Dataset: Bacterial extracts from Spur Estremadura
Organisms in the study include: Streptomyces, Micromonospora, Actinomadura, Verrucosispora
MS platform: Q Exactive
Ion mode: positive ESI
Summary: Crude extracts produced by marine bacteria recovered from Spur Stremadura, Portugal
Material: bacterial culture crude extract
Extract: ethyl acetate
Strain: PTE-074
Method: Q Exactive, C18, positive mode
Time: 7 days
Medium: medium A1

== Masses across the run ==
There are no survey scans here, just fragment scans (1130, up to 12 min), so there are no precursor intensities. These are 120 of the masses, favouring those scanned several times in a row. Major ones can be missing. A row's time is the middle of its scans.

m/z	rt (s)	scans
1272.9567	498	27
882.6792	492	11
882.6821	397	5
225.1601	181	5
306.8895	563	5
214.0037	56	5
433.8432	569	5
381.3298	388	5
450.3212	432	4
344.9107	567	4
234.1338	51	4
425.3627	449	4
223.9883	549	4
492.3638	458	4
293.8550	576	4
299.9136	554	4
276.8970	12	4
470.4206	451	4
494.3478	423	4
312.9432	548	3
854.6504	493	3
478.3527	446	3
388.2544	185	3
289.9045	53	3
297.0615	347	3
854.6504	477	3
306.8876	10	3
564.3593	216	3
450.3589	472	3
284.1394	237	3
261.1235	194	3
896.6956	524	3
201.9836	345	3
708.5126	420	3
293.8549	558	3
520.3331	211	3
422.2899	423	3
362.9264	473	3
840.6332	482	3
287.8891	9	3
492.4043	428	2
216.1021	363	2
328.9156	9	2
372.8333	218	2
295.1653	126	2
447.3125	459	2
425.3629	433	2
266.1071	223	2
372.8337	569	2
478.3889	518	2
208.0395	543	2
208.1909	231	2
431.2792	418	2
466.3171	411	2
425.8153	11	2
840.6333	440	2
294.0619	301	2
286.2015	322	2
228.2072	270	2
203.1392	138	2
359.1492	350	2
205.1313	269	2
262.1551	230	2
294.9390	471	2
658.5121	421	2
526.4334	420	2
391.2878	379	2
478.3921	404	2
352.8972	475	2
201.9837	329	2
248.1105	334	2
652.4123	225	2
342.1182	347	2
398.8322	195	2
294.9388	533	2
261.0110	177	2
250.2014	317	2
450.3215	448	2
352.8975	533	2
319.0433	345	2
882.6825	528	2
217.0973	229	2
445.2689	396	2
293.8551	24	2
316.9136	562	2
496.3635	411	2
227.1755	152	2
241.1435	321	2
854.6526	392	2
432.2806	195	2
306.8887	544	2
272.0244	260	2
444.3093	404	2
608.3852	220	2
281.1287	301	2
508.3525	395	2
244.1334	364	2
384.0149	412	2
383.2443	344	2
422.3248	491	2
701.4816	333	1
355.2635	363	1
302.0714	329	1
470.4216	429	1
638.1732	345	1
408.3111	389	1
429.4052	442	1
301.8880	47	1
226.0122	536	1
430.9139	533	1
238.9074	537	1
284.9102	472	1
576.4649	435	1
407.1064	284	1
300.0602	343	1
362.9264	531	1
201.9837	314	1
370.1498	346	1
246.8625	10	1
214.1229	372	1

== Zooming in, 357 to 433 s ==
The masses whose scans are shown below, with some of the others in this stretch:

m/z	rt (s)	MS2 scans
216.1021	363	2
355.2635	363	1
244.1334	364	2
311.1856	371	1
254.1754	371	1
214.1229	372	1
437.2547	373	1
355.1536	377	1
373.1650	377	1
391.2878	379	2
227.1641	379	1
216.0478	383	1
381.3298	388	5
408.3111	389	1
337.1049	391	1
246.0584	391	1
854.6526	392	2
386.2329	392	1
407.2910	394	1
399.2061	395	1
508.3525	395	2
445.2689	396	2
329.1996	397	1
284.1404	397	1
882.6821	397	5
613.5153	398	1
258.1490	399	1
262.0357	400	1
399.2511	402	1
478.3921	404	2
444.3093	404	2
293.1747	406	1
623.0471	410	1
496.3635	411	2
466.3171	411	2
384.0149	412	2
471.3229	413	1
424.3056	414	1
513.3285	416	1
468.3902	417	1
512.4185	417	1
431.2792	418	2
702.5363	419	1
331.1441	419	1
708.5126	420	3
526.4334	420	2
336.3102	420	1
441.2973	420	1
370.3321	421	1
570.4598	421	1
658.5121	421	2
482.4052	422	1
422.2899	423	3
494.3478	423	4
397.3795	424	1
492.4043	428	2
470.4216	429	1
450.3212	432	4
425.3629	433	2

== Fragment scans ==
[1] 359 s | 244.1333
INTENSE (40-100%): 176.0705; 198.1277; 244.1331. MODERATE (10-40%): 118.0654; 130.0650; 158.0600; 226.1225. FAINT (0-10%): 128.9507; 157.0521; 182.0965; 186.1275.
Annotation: C15H18NO2+; most likely C15H17NO2 as [M+H]+. No structure assigned. Class: Indoles and derivatives.
Annotated peaks:
118.0654 = C8H8N+
130.0650 = C9H8N+
158.0600 = C10H8NO+ loss of C5H10O
176.0705 = C10H10NO2+ loss of C5H8
182.0965 = C13H12N+ loss of C2H6O2
186.1275 = C13H16N+ loss of C2H2O2
198.1277 = C14H16N+ loss of CH2O2
226.1225 = C15H16NO+ loss of H2O
244.1331 = C15H18NO2+ precursor

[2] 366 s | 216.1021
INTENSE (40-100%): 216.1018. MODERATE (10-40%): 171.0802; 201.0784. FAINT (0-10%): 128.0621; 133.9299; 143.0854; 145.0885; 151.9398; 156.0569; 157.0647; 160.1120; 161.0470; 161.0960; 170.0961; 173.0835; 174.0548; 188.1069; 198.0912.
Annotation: The ion is C13H14NO2+.
Annotated peaks:
128.0621 = C10H8+•
143.0854 = C11H11+ loss of C2H3NO2
145.0885 = C10H11N+•
156.0569 = C11H8O+•
157.0647 = C11H9O+ loss of C2H5NO
160.1120 = C11H14N+ loss of C2O2
161.0470 = C9H7NO2+•
161.0960 = C11H13O+ loss of C2HNO
170.0961 = C12H12N+ loss of CH2O2
171.0802 = C12H11O+ loss of CH3NO
174.0548 = C10H8NO2+ loss of C3H6
188.1069 = C12H14NO+ loss of CO
198.0912 = C13H12NO+ loss of H2O
201.0784 = C12H11NO2+•
216.1018 = C13H14NO2+ precursor

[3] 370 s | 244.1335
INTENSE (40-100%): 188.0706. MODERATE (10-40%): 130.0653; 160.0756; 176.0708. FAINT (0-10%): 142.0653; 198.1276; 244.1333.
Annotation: C15H18NO2+; most likely C15H17NO2 as [M+H]+. No structure assigned. Class: Indoles and derivatives.
Annotated peaks:
130.0653 = C9H8N+
142.0653 = C10H8N+
160.0756 = C10H10NO+ loss of C5H8O
176.0708 = C10H10NO2+ loss of C5H8
188.0706 = C11H10NO2+ loss of C4H8
198.1276 = C14H16N+ loss of CH2O2
244.1333 = C15H18NO2+ precursor

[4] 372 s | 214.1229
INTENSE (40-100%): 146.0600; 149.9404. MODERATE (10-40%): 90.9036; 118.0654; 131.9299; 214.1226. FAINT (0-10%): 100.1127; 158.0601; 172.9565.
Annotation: Ion formula probably C14H16NO+.
Annotated peaks:
118.0654 = C8H8N+ loss of C6H8O
146.0600 = C9H8NO+ loss of C5H8
158.0601 = C10H8NO+ loss of C4H8
214.1226 = C14H16NO+ precursor
Ranked candidates for C14H15NO [M+H]+:
1-(3-methylbut-2-enyl)indole-3-carbaldehyde, CC(C)=CCn1cc(C=O)c2ccccc21 0.42
other 0.58

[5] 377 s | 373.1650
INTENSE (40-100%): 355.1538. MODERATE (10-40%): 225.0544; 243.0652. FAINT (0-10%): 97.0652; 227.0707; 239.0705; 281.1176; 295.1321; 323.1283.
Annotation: The ion is C21H25O6+.
Annotated peaks:
97.0652 = C6H9O+
225.0544 = C14H9O3+
227.0707 = C14H11O3+
243.0652 = C14H11O4+
281.1176 = C18H17O3+ loss of C3H8O3
295.1321 = C19H19O3+ loss of C2H6O3
355.1538 = C21H23O5+ loss of H2O

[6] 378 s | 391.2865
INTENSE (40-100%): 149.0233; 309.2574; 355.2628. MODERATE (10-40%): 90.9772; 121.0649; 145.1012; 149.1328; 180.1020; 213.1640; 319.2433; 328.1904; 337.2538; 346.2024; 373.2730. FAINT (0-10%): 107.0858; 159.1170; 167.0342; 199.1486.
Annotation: Formula C24H38O4, ion [M+H]+. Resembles 12-Ketolithocholic acid (CC(CCC(=O)O)C1CCC2C3CCC4CC(O)CCC4(C)C3CC(=O)C12C) but not peak for peak; possibly an isomer. Compound class: Steroids and steroid derivatives.
Annotated peaks:
107.0858 = C8H11+
145.1012 = C11H13+
149.0233 = C8H5O3+
149.1328 = C11H17+
159.1170 = C12H15+
167.0342 = C8H7O4+
199.1486 = C15H19+
213.1640 = C16H21+
309.2574 = C23H33+
319.2433 = C24H31+
337.2538 = C24H33O+ loss of 3 H2O
355.2628 = C24H35O2+ loss of 2 H2O
373.2730 = C24H37O3+ loss of H2O

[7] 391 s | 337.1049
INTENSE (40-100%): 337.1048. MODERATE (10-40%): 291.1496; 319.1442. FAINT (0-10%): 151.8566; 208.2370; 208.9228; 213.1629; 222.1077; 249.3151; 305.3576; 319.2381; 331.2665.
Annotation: The ion is C18H18NaO5+. Another ion of the same compound would help confirm this.

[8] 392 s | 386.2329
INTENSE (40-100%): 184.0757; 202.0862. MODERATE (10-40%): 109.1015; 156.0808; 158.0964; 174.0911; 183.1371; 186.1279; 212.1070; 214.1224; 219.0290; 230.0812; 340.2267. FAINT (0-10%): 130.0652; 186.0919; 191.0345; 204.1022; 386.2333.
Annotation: Formula only (level 4): C23H31NO4, [M+H]+.
Annotated peaks:
109.1015 = C8H13+
130.0652 = C9H8N+
156.0808 = C11H10N+
158.0964 = C11H12N+
174.0911 = C11H12NO+
184.0757 = C12H10NO+
186.0919 = C12H12NO+
186.1279 = C13H16N+
191.0345 = C10H7O4+
202.0862 = C12H12NO2+
204.1022 = C12H14NO2+
212.1070 = C14H14NO+
214.1224 = C14H16NO+
230.0812 = C13H12NO3+
340.2267 = C22H30NO2+ loss of CH2O2
386.2333 = C23H32NO4+ precursor

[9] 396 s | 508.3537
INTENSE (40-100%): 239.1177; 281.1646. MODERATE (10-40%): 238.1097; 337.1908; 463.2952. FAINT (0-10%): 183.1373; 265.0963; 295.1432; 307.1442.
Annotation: Neutral losses: C2H7N to 463.2952. Ranked ion formulas (unconfirmed): C31H46N3O3+ 0.31. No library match.

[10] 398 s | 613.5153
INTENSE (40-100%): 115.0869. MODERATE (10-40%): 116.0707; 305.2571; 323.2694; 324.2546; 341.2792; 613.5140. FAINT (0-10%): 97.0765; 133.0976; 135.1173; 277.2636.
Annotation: C35H69N2O6+; most likely C35H68N2O6 as [M+H]+. No structure assigned. Class: Carboxylic acids and derivatives.
Annotated peaks:
97.0765 = C5H9N2+
115.0869 = C5H11N2O+
116.0707 = C5H10NO2+
323.2694 = C19H35N2O2+
324.2546 = C19H34NO3+
341.2792 = C19H37N2O3+
613.5140 = C35H69N2O6+ precursor
Ranked candidates for C35H68N2O6 [M+H]+:
CCCCCCCCCCCCCC(O)CC(=O)OC(CCCCCCCCCCC)CC(=O)NC(CCCN)C(=O)O (in silico) 0.20
other 0.80

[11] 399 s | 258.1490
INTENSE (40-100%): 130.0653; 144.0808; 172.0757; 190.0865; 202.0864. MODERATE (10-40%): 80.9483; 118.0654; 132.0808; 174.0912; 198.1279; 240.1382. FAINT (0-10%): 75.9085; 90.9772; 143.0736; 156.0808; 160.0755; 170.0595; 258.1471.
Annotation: C16H20NO2+; most likely C16H19NO2 as [M+H]+. No structure assigned. Class: Indoles and derivatives.
Annotated peaks:
118.0654 = C8H8N+
130.0653 = C9H8N+
132.0808 = C9H10N+
144.0808 = C10H10N+
156.0808 = C11H10N+
160.0755 = C10H10NO+ loss of C6H10O
170.0595 = C11H8NO+ loss of C5H12O
172.0757 = C11H10NO+ loss of C5H10O
174.0912 = C11H12NO+ loss of C5H8O
190.0865 = C11H12NO2+ loss of C5H8
198.1279 = C14H16N+ loss of C2H4O2
202.0864 = C12H12NO2+ loss of C4H8
240.1382 = C16H18NO+ loss of H2O
258.1471 = C16H20NO2+ precursor
Ranked candidates for C16H19NO2 [M+H]+:
CC(C)=CCOC(=O)CCc1c[nH]c2ccccc12 (in silico) 0.11
[(E)-pent-2-enyl] 3-(1H-indol-3-yl)propanoate, CCC=CCOC(=O)CCc1c[nH]c2ccccc12 0.06
C=CC(C)(C)c1[nH]c2ccccc2c1CC(=O)CO 0.05
C=CC(C)(C)OC(=O)CCc1c[nH]c2ccccc12 (in silico) 0.03
other 0.75

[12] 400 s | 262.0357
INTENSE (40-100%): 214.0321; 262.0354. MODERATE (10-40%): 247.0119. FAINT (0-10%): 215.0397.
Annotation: C13H12NOS2+; most likely C13H11NOS2 as [M+H]+. No structure assigned.
Annotated peaks:
214.0321 = C12H8NOS+ loss of CH4S
247.0119 = C12H9NOS2+•
262.0354 = C13H12NOS2+ precursor
Ranked candidates for C13H11NOS2 [M+H]+:
4-(4-methylsulfanylphenyl)sulfanylpyridine-3-carbaldehyde, CSc1ccc(Sc2ccncc2C=O)cc1 0.12
6-methylsulfanyl-10H-phenothiazin-2-ol, CSc1cccc2c1Sc1ccc(O)cc1N2 0.06
other 0.82

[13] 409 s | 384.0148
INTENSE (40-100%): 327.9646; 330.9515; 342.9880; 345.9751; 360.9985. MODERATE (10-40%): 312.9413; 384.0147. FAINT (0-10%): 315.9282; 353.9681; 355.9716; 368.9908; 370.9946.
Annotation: Likely inorganic or metal-containing ion.

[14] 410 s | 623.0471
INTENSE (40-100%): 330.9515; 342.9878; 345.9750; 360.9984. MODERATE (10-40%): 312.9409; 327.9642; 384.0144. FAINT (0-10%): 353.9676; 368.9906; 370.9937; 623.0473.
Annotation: Likely inorganic or metal-containing ion.

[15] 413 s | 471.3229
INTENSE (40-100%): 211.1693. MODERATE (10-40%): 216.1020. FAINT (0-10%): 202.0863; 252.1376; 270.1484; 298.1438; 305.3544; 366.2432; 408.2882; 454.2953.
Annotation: Ranked ion formulas (unconfirmed): C28H43N2O4+ 0.58. Under C28H43N2O4+: assigned product ions: 408.2882 C27H38NO2+, 366.2432 C24H32NO2+, 270.1484 C17H20NO2+, 252.1376 C17H18NO+, 216.1020 C13H14NO2+, 211.1693 C13H23O2+. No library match.

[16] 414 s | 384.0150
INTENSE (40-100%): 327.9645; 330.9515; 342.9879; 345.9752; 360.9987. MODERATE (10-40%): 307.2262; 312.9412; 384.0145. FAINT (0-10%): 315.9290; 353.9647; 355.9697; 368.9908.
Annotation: Likely inorganic or metal-containing ion.

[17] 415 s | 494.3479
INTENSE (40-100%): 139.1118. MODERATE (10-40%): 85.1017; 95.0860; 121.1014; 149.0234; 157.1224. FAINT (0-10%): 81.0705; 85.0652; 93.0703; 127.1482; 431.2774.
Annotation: The ion is C28H48NO6+.
Annotated peaks:
81.0705 = C6H9+
85.1017 = C6H13+
93.0703 = C7H9+
95.0860 = C7H11+
121.1014 = C9H13+
127.1482 = C9H19+
139.1118 = C9H15O+
149.0234 = C8H5O3+
157.1224 = C9H17O2+

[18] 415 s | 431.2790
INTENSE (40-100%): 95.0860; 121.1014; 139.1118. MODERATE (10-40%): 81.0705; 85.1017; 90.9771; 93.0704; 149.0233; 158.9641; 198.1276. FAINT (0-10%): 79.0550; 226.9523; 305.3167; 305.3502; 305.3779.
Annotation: Ranked ion formulas (unconfirmed): C26H39O5+ 0.83. Top candidate: [M+H]+ of C26H38O5. Under C26H39O5+: fragment formulas: 149.0233 C8H5O3+, 139.1118 C9H15O+, 121.1014 C9H13+, 95.0860 C7H11+, 93.0704 C7H9+, 85.1017 C6H13+, 81.0705 C6H9+, 79.0550 C6H7+. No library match.

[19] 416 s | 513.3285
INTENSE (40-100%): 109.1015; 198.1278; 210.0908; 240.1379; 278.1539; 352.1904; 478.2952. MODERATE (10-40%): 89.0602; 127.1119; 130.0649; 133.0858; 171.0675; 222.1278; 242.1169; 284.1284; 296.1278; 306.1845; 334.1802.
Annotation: Fragments with one fitting formula: 130.0649 C9H8N+, 127.1119 C8H15O+, 109.1015 C8H13+, 89.0602 C4H9O2+. Possible markers: 130.0649 (indole methylene), 89.0602 (polyethylene glycol unit). No formula scored well. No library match.

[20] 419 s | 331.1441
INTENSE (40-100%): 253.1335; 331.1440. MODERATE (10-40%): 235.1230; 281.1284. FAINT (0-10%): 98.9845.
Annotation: Ranked ion formulas (unconfirmed): C21H19N2O2+ 0.74. Top candidate: [M+H]+ of C21H18N2O2. Under C21H19N2O2+: fragment formulas: 281.1284 C17H17N2O2+, 235.1230 C16H15N2+. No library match.

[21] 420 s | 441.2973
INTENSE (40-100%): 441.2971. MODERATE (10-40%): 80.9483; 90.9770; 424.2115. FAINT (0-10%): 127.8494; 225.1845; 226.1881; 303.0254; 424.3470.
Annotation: The ion is C26H42NaO4+. Another ion of the same compound would help confirm this.

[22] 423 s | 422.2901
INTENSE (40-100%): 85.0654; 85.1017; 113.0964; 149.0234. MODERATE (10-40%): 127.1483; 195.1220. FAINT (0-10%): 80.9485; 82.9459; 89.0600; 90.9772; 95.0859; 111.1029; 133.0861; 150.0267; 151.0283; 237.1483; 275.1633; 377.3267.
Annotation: Ion formula probably C24H40NO5+.
Annotated peaks:
85.0654 = C5H9O+
85.1017 = C6H13+
95.0859 = C7H11+
113.0964 = C7H13O+
127.1483 = C9H19+
149.0234 = C8H5O3+
195.1220 = C8H19O5+
237.1483 = C14H21O3+

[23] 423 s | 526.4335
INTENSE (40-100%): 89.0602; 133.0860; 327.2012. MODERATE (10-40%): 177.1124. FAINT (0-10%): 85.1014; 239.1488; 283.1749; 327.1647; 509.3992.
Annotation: C27H60NO8+; most likely C27H56O8 as [M+NH4]+. No structure assigned. Class: Organooxygen compounds.
Annotated peaks:
327.2012 = C14H31O8+
Ranked candidates for C27H56O8 [M+NH4]+:
CCCCCCCCCCCCCOCCOCCOCCOCCOCCOCCOCCO 0.19
CCCCCCCCCCCC(C)OCCOCCOCCOCCOCCOCCOCCO (in silico) 0.10
other 0.71

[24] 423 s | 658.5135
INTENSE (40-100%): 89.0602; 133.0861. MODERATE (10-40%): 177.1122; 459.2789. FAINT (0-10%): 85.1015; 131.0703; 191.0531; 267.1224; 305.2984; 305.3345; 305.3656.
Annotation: C33H72NO11+; most likely C33H68O11 as [M+NH4]+. No structure assigned. Class: Organooxygen compounds.
Annotated peaks:
85.1015 = C6H13+
89.0602 = C4H9O2+
131.0703 = C6H11O3+
133.0861 = C6H13O3+
177.1122 = C8H17O4+
459.2789 = C20H43O11+
Ranked candidates for C33H68O11 [M+NH4]+:
C13-Alcohol-10-ethoxylate, CCCCCCCCCCCCCOCCOCCOCCOCCOCCOCCOCCOCCOCCOCCO 0.23
CCCCCCCCCCCC(C)OCCOCCOCCOCCOCCOCCOCCOCCOCCOCCO 0.20
CC(C)CCCCCCCCCCOCCOCCOCCOCCOCCOCCOCCOCCOCCOCCO 0.05
other 0.52

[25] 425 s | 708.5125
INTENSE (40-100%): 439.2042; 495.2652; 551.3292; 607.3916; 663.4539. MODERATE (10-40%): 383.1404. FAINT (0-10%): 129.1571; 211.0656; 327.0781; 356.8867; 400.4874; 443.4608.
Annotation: Neutral losses: C2H7N to 663.4539. Ranked ion formulas (unconfirmed): C44H71NO4P+ 0.09. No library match.

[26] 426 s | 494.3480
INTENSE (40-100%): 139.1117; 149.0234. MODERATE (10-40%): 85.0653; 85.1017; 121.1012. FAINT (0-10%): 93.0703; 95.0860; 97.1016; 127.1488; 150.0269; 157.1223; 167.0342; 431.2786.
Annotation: The ion is C28H48NO6+.
Annotated peaks:
85.0653 = C5H9O+
85.1017 = C6H13+
95.0860 = C7H11+
121.1012 = C9H13+
127.1488 = C9H19+
139.1117 = C9H15O+
149.0234 = C8H5O3+
157.1223 = C9H17O2+

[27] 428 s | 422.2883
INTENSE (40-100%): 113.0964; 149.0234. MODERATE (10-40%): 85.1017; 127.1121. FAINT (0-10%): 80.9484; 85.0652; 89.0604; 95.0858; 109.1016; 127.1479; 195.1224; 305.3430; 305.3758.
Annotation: Ion formula probably C24H40NO5+. This scan alone may not settle the call.
Annotated peaks:
85.0652 = C5H9O+
85.1017 = C6H13+
95.0858 = C7H11+
113.0964 = C7H13O+
127.1121 = C8H15O+
149.0234 = C8H5O3+
195.1224 = C8H19O5+

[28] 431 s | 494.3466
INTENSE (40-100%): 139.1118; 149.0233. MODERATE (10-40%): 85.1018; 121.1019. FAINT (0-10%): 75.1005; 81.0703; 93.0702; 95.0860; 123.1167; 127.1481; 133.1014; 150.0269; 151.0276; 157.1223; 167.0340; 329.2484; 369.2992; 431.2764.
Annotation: The ion is C28H48NO6+.
Annotated peaks:
85.1018 = C6H13+
95.0860 = C7H11+
121.1019 = C9H13+
123.1167 = C9H15+
139.1118 = C9H15O+
149.0233 = C8H5O3+
157.1223 = C9H17O2+
167.0340 = C8H7O4+

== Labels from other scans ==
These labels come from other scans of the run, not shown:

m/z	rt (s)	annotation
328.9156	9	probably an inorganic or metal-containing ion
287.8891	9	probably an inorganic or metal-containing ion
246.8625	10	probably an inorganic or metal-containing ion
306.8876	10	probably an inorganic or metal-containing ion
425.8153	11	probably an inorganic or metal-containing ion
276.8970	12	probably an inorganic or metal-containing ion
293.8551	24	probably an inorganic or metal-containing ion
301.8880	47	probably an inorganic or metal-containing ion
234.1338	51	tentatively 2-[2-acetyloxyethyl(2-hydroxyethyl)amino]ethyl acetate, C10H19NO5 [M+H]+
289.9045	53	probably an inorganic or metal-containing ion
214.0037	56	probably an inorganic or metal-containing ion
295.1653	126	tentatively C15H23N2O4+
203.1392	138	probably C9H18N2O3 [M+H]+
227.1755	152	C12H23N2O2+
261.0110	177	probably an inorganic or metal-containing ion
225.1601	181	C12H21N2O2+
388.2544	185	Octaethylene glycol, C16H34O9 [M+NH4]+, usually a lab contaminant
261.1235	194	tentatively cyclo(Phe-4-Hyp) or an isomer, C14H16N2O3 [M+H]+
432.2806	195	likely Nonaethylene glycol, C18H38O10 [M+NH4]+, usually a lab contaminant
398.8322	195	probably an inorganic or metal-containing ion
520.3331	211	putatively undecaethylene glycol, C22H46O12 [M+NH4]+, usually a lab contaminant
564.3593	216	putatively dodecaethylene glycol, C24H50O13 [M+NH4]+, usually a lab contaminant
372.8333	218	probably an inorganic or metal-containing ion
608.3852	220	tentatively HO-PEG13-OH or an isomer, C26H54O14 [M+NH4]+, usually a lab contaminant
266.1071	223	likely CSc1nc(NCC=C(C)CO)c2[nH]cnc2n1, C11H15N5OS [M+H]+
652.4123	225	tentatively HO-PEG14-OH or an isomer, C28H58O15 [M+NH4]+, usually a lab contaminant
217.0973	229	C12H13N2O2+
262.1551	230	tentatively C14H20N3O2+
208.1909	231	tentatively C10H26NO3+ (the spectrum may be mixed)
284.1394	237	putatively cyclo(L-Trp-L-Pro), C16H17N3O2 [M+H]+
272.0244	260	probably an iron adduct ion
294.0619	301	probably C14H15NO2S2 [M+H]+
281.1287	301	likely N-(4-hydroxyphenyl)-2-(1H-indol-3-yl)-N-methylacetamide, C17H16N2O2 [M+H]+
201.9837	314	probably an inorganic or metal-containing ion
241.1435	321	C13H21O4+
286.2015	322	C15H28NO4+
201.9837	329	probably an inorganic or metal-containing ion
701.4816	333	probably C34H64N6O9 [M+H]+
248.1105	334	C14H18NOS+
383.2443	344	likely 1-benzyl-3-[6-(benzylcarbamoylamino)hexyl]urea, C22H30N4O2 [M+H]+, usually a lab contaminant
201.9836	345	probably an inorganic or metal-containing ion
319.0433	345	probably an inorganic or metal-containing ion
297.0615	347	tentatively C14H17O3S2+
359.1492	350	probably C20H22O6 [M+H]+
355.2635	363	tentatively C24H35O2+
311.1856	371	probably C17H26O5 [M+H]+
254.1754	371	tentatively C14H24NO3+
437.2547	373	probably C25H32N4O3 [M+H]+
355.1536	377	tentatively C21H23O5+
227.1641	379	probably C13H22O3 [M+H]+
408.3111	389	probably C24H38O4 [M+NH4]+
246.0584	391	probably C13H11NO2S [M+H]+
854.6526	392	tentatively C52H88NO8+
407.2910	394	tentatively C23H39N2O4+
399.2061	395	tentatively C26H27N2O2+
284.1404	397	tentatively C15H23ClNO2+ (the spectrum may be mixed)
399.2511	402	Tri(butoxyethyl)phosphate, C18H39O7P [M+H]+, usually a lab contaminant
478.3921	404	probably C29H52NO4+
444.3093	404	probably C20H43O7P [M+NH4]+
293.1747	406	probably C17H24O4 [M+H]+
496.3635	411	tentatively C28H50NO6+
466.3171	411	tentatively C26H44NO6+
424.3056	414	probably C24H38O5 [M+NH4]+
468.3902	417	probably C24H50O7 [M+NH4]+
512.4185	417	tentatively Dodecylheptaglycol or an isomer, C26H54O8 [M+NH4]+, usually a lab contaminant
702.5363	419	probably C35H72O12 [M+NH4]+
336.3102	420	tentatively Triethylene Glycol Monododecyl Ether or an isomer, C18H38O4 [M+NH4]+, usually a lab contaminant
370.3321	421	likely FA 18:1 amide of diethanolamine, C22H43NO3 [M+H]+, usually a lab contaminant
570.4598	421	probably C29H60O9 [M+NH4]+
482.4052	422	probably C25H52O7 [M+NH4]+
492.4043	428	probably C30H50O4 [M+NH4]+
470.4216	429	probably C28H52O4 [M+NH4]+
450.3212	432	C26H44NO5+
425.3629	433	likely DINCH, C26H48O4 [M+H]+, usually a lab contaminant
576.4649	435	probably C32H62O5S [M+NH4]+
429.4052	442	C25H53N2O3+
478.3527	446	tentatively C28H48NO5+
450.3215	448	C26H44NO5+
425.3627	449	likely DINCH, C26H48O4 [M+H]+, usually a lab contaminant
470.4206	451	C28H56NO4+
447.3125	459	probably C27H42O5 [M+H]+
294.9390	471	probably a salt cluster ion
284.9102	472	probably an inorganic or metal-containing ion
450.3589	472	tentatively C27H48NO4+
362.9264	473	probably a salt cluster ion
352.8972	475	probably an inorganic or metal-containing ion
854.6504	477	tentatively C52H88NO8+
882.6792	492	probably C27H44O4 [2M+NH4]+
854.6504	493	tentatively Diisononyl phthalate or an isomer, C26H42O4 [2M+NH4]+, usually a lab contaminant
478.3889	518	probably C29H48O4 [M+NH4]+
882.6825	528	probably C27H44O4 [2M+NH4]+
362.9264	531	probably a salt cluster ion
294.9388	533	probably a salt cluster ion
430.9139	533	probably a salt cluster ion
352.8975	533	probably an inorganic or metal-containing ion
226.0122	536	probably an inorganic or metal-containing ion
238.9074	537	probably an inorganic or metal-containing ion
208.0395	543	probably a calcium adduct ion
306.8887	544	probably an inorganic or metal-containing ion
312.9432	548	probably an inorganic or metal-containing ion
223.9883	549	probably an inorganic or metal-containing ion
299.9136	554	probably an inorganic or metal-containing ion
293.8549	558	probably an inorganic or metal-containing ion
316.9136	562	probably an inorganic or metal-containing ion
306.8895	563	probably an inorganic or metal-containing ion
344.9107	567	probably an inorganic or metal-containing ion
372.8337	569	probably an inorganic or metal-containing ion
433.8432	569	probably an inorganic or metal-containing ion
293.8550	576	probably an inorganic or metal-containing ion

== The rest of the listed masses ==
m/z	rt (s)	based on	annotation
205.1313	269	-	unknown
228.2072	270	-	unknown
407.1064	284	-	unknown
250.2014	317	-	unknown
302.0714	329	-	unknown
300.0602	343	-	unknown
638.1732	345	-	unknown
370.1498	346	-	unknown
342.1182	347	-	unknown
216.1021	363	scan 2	C13H14NO2+
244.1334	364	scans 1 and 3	probably C15H17NO2 [M+H]+
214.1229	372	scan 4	tentatively C14H16NO+
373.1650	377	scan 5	C21H25O6+
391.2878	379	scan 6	tentatively 12-Ketolithocholic acid or an isomer, C24H38O4 [M+H]+
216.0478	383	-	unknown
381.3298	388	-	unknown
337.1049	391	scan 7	probably C18H18NaO5+
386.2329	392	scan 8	probably C23H31NO4 [M+H]+
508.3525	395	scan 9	unknown
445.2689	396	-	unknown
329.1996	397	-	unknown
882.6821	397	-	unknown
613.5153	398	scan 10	probably C35H68N2O6 [M+H]+
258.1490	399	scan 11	probably C16H19NO2 [M+H]+
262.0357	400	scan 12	probably C13H11NOS2 [M+H]+
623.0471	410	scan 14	probably an inorganic or metal-containing ion
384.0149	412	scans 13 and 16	probably an inorganic or metal-containing ion
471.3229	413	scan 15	unknown
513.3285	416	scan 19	unknown
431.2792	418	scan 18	unknown
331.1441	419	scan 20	unknown
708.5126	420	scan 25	unknown
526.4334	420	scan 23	probably C27H56O8 [M+NH4]+
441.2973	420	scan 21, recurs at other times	probably C26H42NaO4+ (perhaps background, or a peak's tail)
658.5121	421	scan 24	probably C33H68O11 [M+NH4]+
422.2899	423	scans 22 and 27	tentatively C24H40NO5+
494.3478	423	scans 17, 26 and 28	C28H48NO6+
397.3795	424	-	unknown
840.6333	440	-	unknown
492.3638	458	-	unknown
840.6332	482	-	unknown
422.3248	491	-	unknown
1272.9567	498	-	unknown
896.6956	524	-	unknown